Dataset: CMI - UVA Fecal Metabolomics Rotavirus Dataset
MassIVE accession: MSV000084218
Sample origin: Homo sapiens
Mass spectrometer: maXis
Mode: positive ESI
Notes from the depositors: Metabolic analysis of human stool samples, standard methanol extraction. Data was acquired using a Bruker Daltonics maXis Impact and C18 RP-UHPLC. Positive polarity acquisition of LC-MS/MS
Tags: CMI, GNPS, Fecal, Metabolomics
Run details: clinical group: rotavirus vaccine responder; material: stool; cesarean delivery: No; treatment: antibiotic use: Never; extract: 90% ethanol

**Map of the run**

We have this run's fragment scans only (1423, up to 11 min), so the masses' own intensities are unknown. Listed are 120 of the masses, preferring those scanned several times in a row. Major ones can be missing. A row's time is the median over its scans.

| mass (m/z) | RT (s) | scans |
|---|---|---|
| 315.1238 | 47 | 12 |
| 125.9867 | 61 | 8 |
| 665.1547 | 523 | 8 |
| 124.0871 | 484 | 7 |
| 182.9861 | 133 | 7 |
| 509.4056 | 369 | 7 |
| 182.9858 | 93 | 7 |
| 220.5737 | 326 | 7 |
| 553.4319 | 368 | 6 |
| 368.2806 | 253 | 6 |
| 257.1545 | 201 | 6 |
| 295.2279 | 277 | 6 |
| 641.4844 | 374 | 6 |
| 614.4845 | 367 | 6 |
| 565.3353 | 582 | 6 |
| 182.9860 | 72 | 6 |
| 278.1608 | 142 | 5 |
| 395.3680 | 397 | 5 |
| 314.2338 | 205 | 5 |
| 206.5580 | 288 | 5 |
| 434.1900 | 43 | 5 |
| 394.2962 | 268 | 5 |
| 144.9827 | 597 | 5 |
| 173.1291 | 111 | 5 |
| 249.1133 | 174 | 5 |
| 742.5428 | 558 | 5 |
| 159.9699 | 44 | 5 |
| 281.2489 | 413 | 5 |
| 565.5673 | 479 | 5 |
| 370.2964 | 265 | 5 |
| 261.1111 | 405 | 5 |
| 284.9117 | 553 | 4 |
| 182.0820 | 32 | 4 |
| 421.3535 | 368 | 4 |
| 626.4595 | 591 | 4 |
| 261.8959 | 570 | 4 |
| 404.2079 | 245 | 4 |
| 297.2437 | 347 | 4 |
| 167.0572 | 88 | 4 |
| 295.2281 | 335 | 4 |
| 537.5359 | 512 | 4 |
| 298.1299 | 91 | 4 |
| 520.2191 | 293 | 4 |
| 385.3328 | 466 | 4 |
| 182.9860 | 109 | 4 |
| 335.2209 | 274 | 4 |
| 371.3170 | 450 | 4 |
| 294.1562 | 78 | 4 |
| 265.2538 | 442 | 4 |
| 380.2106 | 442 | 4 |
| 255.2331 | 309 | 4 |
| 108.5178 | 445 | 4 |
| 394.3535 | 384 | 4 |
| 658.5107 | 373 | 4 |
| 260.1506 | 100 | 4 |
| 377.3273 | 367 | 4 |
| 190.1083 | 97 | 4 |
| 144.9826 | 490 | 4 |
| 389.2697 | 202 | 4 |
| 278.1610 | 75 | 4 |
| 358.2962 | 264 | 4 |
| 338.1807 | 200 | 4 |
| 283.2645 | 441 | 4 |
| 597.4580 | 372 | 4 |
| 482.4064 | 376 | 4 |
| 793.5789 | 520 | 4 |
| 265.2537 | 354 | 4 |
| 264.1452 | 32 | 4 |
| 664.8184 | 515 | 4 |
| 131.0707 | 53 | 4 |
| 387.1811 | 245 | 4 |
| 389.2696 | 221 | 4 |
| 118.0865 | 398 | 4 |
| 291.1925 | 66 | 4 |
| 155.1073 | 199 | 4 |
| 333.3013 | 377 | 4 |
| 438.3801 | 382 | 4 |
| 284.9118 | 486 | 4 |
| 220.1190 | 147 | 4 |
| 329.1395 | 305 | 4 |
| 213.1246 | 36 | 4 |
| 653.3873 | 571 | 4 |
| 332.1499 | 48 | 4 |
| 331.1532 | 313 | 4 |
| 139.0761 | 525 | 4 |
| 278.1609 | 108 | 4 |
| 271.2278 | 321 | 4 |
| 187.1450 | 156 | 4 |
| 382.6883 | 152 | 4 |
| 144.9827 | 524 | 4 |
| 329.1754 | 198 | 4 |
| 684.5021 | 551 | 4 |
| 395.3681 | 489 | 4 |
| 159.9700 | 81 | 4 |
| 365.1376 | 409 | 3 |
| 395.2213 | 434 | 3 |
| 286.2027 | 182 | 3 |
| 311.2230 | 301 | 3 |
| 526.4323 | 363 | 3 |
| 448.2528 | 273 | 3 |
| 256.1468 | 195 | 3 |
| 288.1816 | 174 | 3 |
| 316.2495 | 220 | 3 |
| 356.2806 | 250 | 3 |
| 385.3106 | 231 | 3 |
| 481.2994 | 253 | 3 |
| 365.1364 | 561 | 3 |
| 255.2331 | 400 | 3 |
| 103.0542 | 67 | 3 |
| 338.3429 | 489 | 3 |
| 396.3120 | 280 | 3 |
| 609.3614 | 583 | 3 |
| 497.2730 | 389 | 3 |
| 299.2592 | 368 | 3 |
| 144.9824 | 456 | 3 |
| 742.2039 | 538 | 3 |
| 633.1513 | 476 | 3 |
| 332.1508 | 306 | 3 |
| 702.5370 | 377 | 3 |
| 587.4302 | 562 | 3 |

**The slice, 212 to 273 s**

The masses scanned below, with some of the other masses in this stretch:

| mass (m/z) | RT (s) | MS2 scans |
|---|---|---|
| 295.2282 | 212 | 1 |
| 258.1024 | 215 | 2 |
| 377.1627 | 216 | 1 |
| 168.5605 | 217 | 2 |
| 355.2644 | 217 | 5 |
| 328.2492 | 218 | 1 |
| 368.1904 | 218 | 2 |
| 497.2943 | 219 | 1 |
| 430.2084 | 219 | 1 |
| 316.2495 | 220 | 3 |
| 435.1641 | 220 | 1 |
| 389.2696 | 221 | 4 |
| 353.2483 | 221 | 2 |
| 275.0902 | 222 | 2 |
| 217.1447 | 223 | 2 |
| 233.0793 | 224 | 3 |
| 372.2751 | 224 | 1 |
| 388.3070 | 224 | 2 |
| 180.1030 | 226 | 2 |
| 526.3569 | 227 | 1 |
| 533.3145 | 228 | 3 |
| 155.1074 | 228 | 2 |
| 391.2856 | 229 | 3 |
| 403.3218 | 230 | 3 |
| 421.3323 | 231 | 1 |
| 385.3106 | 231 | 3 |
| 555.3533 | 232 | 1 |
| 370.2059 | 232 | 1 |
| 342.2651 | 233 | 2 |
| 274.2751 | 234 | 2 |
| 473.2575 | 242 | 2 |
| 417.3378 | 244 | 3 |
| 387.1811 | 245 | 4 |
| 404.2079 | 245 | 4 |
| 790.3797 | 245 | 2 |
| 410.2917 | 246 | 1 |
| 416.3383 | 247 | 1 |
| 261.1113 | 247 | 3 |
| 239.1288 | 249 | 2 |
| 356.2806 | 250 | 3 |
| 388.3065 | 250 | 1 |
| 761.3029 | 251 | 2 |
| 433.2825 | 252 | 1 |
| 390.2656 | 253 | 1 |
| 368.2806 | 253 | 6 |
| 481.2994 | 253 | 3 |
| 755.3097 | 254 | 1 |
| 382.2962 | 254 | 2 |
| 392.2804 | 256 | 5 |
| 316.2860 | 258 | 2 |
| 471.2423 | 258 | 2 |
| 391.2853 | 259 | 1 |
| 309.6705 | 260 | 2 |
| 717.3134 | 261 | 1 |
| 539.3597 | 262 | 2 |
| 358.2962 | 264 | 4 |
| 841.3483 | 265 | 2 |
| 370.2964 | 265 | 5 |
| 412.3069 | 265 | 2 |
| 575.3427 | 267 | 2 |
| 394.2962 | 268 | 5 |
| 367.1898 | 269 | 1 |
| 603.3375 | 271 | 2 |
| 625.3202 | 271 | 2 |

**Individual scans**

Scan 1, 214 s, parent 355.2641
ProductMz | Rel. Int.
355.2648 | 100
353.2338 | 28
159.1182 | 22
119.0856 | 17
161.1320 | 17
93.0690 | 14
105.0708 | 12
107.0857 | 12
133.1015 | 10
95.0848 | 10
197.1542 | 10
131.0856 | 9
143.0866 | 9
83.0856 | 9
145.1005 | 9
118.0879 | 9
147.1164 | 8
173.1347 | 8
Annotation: Ion formula C24H35O2+; adduct and structure open.
Fragment ions:
  m/z 355.2648 precursor
  m/z 197.1542 C12H21O2+ loss of C12H14
  m/z 161.1320 C12H17+ loss of C12H18O2
  m/z 159.1182 C12H15+ loss of C12H20O2
  m/z 147.1164 C11H15+
  m/z 143.0866 C11H11+
  m/z 133.1015 C10H13+
  m/z 131.0856 C10H11+
  m/z 119.0856 C9H11+
  m/z 107.0857 C8H11+
  m/z 105.0708 C8H9+
  m/z 95.0848 C7H11+
  m/z 83.0856 C6H11+

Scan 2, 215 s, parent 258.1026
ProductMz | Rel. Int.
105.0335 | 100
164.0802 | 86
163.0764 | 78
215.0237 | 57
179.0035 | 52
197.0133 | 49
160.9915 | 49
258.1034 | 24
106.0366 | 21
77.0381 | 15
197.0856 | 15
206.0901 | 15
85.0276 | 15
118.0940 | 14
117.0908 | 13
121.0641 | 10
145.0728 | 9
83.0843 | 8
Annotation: Reads as calcium adduct ion (CaC10H20NO4+).

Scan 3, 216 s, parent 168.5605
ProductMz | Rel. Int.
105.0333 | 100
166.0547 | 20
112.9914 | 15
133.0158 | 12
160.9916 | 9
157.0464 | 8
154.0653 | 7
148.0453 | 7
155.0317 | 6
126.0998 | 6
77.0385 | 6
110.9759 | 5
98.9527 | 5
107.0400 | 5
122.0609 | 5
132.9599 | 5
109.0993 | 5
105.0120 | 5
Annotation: Unassigned.

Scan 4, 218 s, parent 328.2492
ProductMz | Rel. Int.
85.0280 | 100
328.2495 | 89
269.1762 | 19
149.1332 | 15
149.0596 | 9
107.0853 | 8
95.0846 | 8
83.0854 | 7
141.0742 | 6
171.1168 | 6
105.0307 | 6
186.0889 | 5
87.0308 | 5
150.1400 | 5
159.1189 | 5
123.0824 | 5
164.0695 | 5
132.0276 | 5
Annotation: Ion formula C18H34NO4+; adduct and structure open.
Fragment ions:
  m/z 328.2495 precursor
  m/z 269.1762 C15H25O4+ loss of C3H9N
  m/z 171.1168 C13H15+
  m/z 149.1332 C11H17+ loss of C7H17NO4
  m/z 149.0596 C9H9O2+
  m/z 107.0853 C8H11+
  m/z 85.0280 C4H5O2+
  m/z 83.0854 C6H11+

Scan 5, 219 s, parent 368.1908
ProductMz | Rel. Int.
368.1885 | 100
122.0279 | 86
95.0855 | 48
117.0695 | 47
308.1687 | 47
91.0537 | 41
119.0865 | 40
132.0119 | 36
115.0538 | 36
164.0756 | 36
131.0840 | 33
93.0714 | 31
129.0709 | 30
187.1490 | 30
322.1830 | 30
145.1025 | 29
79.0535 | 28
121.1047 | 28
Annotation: Tentative composition C19H30NO4S+.
Fragment ions:
  m/z 368.1885 precursor
  m/z 308.1687 C17H26NO2S+ loss of C2H4O2
  m/z 187.1490 C14H19+ loss of C5H11NO4S
  m/z 145.1025 C11H13+
  m/z 132.0119 C4H6NO2S+
  m/z 129.0709 C10H9+
  m/z 122.0279 C3H8NO2S+
  m/z 119.0865 C9H11+
  m/z 117.0695 C9H9+
  m/z 115.0538 C9H7+
  m/z 95.0855 C7H11+
  m/z 91.0537 C7H7+
  m/z 79.0535 C6H7+

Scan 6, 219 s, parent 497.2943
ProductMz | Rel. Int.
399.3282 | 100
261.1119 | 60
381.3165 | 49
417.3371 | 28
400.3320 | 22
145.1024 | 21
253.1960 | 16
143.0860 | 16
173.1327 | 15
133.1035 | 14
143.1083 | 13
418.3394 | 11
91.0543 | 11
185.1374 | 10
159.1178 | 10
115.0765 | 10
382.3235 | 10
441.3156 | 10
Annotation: Ion formula C27H45O6S+; adduct and structure open. Class: Steroids and steroid derivatives.
Fragment ions:
  m/z 417.3371 C27H45O3+ loss of SO3
  m/z 399.3282 C27H43O2+ loss of H2O4S
  m/z 261.1119 C15H17O4+
  m/z 253.1960 C19H25+
  m/z 173.1327 C13H17+
  m/z 159.1178 C12H15+
  m/z 145.1024 C11H13+
  m/z 143.0860 C11H11+
  m/z 115.0765 C6H11O2+
  m/z 91.0543 C7H7+

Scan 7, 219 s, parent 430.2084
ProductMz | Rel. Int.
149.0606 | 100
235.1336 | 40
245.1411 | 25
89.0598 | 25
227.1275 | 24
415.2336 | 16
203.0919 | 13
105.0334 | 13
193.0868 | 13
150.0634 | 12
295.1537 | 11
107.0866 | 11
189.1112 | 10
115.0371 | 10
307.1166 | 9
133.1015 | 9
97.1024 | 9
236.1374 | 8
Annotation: Ion formula C20H32NO9+; adduct and structure open. Class: Benzene and substituted derivatives.
Fragment ions:
  m/z 295.1537 C16H23O5+ loss of C4H9NO4
  m/z 245.1411 C15H19NO2+•
  m/z 235.1336 C14H19O3+ loss of C6H13NO6
  m/z 227.1275 C12H19O4+
  m/z 203.0919 C9H15O5+
  m/z 193.0868 C11H13O3+
  m/z 149.0606 C9H9O2+
  m/z 133.1015 C10H13+
  m/z 107.0866 C8H11+
  m/z 105.0334 C7H5O+
  m/z 97.1024 C7H13+
  m/z 89.0598 C4H9O2+

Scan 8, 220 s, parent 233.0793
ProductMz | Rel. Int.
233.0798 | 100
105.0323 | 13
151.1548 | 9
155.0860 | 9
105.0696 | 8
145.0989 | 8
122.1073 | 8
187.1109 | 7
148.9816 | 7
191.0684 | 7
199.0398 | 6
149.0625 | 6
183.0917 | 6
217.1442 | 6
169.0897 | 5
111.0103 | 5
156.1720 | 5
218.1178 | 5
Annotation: Tentative composition C11H14NaO4+. This scan alone may not settle the call.

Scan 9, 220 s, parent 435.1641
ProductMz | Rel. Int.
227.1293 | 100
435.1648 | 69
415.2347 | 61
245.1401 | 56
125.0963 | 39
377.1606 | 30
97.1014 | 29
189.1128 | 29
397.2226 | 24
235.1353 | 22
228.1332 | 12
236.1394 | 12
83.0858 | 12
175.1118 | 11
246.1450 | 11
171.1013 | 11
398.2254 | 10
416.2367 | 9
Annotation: Likely formula C20H28O9 ([M+Na]+, ion C20H28NaO9+). This ion alone may not settle the call.
Fragment ions:
  m/z 435.1648 precursor
  m/z 377.1606 C20H25O7+
  m/z 227.1293 C12H19O4+
  m/z 189.1128 C9H17O4+
  m/z 175.1118 C12H15O+
  m/z 171.1013 C9H15O3+
  m/z 125.0963 C8H13O+
  m/z 97.1014 C7H13+
  m/z 83.0858 C6H11+

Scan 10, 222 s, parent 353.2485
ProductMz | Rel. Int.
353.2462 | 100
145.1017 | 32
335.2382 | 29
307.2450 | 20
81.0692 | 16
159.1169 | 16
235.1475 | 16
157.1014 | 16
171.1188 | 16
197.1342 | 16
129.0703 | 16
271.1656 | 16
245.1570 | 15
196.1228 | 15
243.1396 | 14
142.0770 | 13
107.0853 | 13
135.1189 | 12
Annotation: Losses from the precursor: H2O to 335.2382. Fragments with one fitting formula: 159.1169 C12H15+, 157.1014 C12H13+, 145.1017 C11H13+, 129.0703 C10H9+, 107.0853 C8H11+.

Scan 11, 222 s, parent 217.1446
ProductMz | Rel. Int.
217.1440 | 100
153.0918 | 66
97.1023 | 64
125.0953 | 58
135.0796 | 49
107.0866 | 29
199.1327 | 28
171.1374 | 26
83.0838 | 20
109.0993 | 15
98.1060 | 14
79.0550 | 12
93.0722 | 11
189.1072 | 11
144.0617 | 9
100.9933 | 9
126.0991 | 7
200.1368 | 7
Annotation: Ion formula C11H21O4+; adduct and structure open. This scan alone may not settle the call.

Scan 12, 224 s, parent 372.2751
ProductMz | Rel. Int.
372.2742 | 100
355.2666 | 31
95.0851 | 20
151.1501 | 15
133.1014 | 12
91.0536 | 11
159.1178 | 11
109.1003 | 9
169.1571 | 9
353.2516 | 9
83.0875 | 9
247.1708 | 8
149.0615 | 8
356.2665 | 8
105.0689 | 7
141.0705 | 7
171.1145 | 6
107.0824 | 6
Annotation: Fragments with one fitting formula: 159.1178 C12H15+, 141.0705 C11H9+, 133.1014 C10H13+, 107.0824 C3H11N2O2+.

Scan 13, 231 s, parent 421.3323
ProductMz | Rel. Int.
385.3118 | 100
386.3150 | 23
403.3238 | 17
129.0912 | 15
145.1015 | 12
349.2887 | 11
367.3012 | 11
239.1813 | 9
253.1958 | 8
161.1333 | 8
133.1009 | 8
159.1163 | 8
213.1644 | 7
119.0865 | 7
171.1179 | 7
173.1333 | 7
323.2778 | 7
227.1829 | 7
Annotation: Ion formula C26H45O4+; adduct and structure open. Class: Steroids and steroid derivatives.
Fragment ions:
  m/z 385.3118 C26H41O2+ loss of 2 H2O
  m/z 367.3012 C26H39O+ loss of 3 H2O
  m/z 349.2887 C26H37+
  m/z 213.1644 C16H21+
  m/z 173.1333 C13H17+
  m/z 171.1179 C13H15+
  m/z 161.1333 C12H17+
  m/z 159.1163 C12H15+
  m/z 145.1015 C11H13+
  m/z 133.1009 C10H13+
  m/z 129.0912 C7H13O2+
  m/z 119.0865 C9H11+

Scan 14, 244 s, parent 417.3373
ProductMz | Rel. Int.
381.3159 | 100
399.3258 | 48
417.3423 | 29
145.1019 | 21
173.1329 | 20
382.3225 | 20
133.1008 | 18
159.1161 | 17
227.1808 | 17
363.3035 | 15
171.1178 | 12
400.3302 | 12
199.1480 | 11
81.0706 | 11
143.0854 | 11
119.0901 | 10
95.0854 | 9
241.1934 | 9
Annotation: Ion formula C27H45O3+; adduct and structure open. Class: Steroids and steroid derivatives.
Fragment ions:
  m/z 417.3423 precursor
  m/z 399.3258 C27H43O2+ loss of H2O
  m/z 382.3225 C27H42O+•
  m/z 381.3159 C27H41O+ loss of 2 H2O
  m/z 227.1808 C17H23+ loss of C10H22O3
  m/z 199.1480 C15H19+
  m/z 173.1329 C13H17+
  m/z 171.1178 C13H15+
  m/z 145.1019 C11H13+
  m/z 143.0854 C11H11+
  m/z 133.1008 C10H13+
  m/z 95.0854 C7H11+
  m/z 81.0706 C6H9+

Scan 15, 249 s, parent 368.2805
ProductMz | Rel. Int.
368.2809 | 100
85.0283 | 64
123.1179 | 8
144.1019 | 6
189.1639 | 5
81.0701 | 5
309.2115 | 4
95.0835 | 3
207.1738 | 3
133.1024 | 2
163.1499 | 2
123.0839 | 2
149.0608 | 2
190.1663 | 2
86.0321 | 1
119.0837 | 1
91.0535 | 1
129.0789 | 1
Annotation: Ion formula C21H38NO4+; adduct and structure open. Class: Fatty Acyls.
Fragment ions:
  m/z 368.2809 precursor
  m/z 189.1639 C14H21+ loss of C7H17NO4
  m/z 144.1019 C7H14NO2+
  m/z 123.1179 C9H15+
  m/z 85.0283 C4H5O2+
  m/z 81.0701 C6H9+

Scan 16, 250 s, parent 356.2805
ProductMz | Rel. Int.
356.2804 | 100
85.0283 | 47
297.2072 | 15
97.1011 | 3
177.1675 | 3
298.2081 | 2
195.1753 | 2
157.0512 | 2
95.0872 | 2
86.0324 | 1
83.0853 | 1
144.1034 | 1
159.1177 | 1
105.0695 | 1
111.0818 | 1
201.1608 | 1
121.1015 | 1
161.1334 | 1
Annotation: acylcarnitine; CAR 13:1; C20H37NO4; [M+H]+.
Fragment ions:
  m/z 356.2804 precursor
  m/z 297.2072 C17H29O4+ loss of C3H9N
  m/z 195.1753 C13H23O+ loss of C7H15NO3
  m/z 97.1011 C7H13+
  m/z 85.0283 C4H5O2+

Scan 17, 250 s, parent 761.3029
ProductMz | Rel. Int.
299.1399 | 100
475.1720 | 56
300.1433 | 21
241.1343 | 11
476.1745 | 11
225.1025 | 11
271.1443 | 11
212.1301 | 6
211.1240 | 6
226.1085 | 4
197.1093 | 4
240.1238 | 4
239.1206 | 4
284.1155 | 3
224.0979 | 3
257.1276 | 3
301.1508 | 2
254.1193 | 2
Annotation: Tentative composition C39H45N4O12+.
Fragment ions:
  m/z 475.1720 C23H27N2O9+
  m/z 299.1399 C17H19N2O3+
  m/z 271.1443 C16H19N2O2+
  m/z 241.1343 C15H17N2O+
  m/z 225.1025 C14H13N2O+
  m/z 211.1240 C14H15N2+
Candidates for C39H44N4O12 [M+H]+, with the chance of each:
  Bilirubin glucuronide, C=CC1=C(C)C(=Cc2[nH]c(Cc3[nH]c(C=C4NC(=O)C(C)=C4C=C)c(C)c3CCC(=O)O)c(CCC(=O)OC3OC(C(=O)O)C(O)C(O)C3O)c2C)NC1=O, p=16%
  C=CC1=C(C)C(=Cc2[nH]c(Cc3c(CCC(=O)O)c(C)c(C=C4NC(=O)C(C)=C4C=C)n3C3OC(C(=O)O)C(O)C(O)C3O)c(CCC(=O)O)c2C)NC1=O (in silico), p=6%
  mono(glucosyluronic acid)bilirubin, C=CC1=C(C)C(=Cc2[nH]c(Cc3[nH]c(C=C4NC(=O)C(C)=C4C=C)c(C)c3CCC(=O)OC3OC(C(=O)O)C(O)C(O)C3O)c(CCC(=O)O)c2C)NC1=O, p=5%
  C=CC1=C(C)C(=Cc2[nH]c(Cc3[nH]c(C=C4NC(=O)C(C)=C4C=C)c(C)c3CCC(=O)O)c(CCC(=O)OC3C(O)C(O)OC(C(=O)O)C3O)c2C)NC1=O, p=3%
  something else, p=70%

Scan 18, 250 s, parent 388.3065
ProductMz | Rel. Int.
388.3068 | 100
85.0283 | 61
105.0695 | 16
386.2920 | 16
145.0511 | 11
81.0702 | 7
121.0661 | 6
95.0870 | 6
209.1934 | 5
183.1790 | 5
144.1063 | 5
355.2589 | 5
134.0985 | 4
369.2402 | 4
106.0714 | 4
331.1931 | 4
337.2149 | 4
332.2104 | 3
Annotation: Tentative composition C21H42NO5+.
Fragment ions:
  m/z 388.3068 precursor
  m/z 105.0695 C8H9+
  m/z 85.0283 C4H5O2+
  m/z 81.0702 C6H9+

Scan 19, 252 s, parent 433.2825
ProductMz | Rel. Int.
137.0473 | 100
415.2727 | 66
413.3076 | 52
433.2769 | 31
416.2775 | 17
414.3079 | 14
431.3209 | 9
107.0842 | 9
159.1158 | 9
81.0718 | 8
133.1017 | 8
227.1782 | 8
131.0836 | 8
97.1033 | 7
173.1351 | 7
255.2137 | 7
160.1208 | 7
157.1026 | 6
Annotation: Fragments with one fitting formula: 133.1017 C10H13+.

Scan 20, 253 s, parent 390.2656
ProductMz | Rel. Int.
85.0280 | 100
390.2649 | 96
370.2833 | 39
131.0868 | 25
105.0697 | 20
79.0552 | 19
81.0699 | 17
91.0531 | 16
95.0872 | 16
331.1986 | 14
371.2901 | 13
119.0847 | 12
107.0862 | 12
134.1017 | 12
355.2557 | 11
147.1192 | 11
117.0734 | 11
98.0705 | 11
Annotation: Ion formula C23H36NO4+; adduct and structure open.
Fragment ions:
  m/z 390.2649 precursor
  m/z 131.0868 C10H11+
  m/z 107.0862 C8H11+
  m/z 105.0697 C8H9+
  m/z 85.0280 C4H5O2+
  m/z 81.0699 C6H9+
  m/z 79.0552 C6H7+

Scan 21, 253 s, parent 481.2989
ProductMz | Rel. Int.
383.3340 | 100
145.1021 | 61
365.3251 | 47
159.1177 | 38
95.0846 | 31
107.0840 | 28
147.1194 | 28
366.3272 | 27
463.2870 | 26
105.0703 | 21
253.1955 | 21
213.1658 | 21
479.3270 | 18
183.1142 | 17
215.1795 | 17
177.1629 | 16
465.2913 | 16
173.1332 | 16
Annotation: Tentative composition C27H45O5S+. This spectrum alone may not be enough to confirm it.

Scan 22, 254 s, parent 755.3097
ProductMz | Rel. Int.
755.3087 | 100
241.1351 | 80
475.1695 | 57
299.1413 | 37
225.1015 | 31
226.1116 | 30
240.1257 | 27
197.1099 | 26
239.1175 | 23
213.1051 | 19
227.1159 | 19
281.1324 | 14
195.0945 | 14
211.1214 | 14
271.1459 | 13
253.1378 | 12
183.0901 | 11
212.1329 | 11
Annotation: Unknown.

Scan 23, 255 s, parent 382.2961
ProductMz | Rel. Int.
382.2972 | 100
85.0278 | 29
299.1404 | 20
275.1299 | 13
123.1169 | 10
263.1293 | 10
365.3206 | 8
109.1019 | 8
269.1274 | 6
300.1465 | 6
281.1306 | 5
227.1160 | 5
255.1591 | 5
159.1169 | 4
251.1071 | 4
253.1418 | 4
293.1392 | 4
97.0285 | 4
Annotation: Tentative composition C22H40NO4+.

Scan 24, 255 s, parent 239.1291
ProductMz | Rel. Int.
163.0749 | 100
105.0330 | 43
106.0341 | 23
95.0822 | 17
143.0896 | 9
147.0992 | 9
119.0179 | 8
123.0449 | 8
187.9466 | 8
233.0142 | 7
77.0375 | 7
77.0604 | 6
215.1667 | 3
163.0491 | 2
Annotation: Likely formula C13H18O4 ([M+H]+, ion C13H19O4+). This scan alone may not settle the call.
Fragment ions:
  m/z 163.0749 C10H11O2+ loss of C3H8O2
  m/z 123.0449 C7H7O2+ loss of C6H12O2
  m/z 105.0330 C7H5O+ loss of C6H14O3
  m/z 77.0604 C3H9O2+ loss of C10H10O2
Candidates for C13H18O4 [M+H]+, with the chance of each:
  1-(2-hydroxypropoxy)propan-2-yl benzoate, CC(O)COCC(C)OC(=O)c1ccccc1, p=29%
  3-(3-hydroxypropoxy)propyl benzoate, O=C(OCCCOCCCO)c1ccccc1, p=10%
  2-(2-hydroxypropoxy)propyl benzoate, CC(O)COC(C)COC(=O)c1ccccc1, p=5%
  1-(1-hydroxypropan-2-yloxy)propan-2-yl benzoate, CC(CO)OCC(C)OC(=O)c1ccccc1, p=5%
  2-(1-hydroxypropan-2-yloxy)propyl benzoate, CC(CO)OC(C)COC(=O)c1ccccc1, p=3%
  something else, p=48%

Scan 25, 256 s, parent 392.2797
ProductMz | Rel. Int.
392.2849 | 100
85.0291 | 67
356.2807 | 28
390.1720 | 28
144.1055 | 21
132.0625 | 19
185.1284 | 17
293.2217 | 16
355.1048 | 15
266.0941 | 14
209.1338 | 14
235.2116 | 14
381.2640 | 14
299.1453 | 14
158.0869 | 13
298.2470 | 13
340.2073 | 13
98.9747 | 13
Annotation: Fragments with one fitting formula: 85.0291 C4H5O2+.

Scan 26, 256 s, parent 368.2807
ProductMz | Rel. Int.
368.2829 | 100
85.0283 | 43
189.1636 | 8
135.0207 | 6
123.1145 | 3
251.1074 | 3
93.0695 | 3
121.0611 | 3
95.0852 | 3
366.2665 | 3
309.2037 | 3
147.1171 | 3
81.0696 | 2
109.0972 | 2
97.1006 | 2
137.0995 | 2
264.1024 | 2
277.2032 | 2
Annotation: Fragments with one fitting formula: 147.1171 C11H15+, 95.0852 C7H11+, 85.0283 C4H5O2+, 81.0696 C6H9+. Formula candidates: C21H38NO4+ 0.49.

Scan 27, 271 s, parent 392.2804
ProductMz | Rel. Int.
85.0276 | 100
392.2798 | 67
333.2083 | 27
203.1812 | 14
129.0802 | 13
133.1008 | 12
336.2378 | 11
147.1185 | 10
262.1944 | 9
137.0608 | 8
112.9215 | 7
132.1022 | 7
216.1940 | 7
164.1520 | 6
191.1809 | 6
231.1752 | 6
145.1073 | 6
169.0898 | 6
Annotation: Tentative composition C23H38NO4+.

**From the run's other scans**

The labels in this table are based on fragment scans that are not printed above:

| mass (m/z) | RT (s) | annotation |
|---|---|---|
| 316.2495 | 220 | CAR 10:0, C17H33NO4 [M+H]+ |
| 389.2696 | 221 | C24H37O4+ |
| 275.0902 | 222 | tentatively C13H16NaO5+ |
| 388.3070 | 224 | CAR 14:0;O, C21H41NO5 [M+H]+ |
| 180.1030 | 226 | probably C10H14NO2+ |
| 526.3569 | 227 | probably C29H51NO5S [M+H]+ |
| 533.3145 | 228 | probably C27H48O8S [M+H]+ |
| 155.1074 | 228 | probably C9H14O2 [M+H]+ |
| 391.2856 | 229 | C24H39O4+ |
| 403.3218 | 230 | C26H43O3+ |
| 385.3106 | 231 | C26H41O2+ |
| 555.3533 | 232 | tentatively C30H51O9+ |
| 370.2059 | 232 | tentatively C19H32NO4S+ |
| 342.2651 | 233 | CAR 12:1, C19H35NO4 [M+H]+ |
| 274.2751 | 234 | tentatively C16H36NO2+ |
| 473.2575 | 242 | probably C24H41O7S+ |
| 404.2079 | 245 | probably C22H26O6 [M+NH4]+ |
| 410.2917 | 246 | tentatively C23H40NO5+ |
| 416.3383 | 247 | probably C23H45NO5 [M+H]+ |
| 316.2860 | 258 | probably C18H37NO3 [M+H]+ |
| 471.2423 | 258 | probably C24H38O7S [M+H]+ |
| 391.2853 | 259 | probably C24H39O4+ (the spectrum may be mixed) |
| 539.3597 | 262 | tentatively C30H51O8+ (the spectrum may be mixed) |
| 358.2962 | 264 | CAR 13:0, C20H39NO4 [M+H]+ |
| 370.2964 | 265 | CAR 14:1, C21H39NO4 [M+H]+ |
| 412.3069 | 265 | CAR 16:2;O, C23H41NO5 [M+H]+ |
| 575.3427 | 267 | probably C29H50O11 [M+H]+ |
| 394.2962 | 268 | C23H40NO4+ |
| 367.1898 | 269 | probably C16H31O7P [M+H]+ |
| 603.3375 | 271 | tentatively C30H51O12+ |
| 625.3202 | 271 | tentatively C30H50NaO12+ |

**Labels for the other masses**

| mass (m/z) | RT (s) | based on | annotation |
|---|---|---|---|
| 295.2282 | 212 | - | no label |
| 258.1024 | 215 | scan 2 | probably a calcium adduct ion |
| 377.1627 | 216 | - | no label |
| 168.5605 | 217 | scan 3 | no label |
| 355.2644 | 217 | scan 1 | C24H35O2+ |
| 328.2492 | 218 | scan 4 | C18H34NO4+ |
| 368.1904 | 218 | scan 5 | tentatively C19H30NO4S+ |
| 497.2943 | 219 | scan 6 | C27H45O6S+ |
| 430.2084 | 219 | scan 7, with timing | probably [M+NH4]+ of the molecule that gives 435.1641 (C20H28O9) |
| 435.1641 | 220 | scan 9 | probably C20H28O9 [M+Na]+ |
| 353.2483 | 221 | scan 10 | no label |
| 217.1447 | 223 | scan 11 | probably C11H21O4+ |
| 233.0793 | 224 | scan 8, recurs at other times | tentatively C11H14NaO4+ (perhaps background, or a peak's tail) |
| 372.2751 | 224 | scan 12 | no label |
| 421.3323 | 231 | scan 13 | C26H45O4+ |
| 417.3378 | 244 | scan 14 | C27H45O3+ |
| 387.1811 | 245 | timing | probably [M+H]+ of the molecule that gives 404.2079 (C22H26O6) |
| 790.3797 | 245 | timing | probably [2M+NH4]+ of the molecule that gives 404.2079 (C22H26O6) |
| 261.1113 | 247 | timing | probably [M+Na]+ of the molecule that gives 239.1288 (C13H18O4) |
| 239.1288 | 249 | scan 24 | probably C13H18O4 [M+H]+ |
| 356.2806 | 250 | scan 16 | CAR 13:1, C20H37NO4 [M+H]+ |
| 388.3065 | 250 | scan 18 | tentatively C21H42NO5+ |
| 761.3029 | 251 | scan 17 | tentatively C39H45N4O12+ |
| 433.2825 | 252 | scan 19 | no label |
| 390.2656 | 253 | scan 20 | C23H36NO4+ |
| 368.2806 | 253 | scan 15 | C21H38NO4+ |
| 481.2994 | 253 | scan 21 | tentatively C27H45O5S+ |
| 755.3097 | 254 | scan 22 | no label |
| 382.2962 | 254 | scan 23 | tentatively C22H40NO4+ |
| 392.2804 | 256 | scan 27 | tentatively C23H38NO4+ |
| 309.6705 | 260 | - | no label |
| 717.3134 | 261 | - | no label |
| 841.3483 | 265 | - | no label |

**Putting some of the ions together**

- At 220 s, 2 masses probably come from one molecule, C20H28O9: 435.1641 [M+Na]+ and 430.2084 [M+NH4]+.
- At 245 s, 3 masses probably come from one molecule, C22H26O6: 404.2079 [M+NH4]+, 387.1811 [M+H]+ and 790.3797 [2M+NH4]+.
- At 249 s, 2 masses probably come from one molecule, C13H18O4: 239.1288 [M+H]+ and 261.1113 [M+Na]+.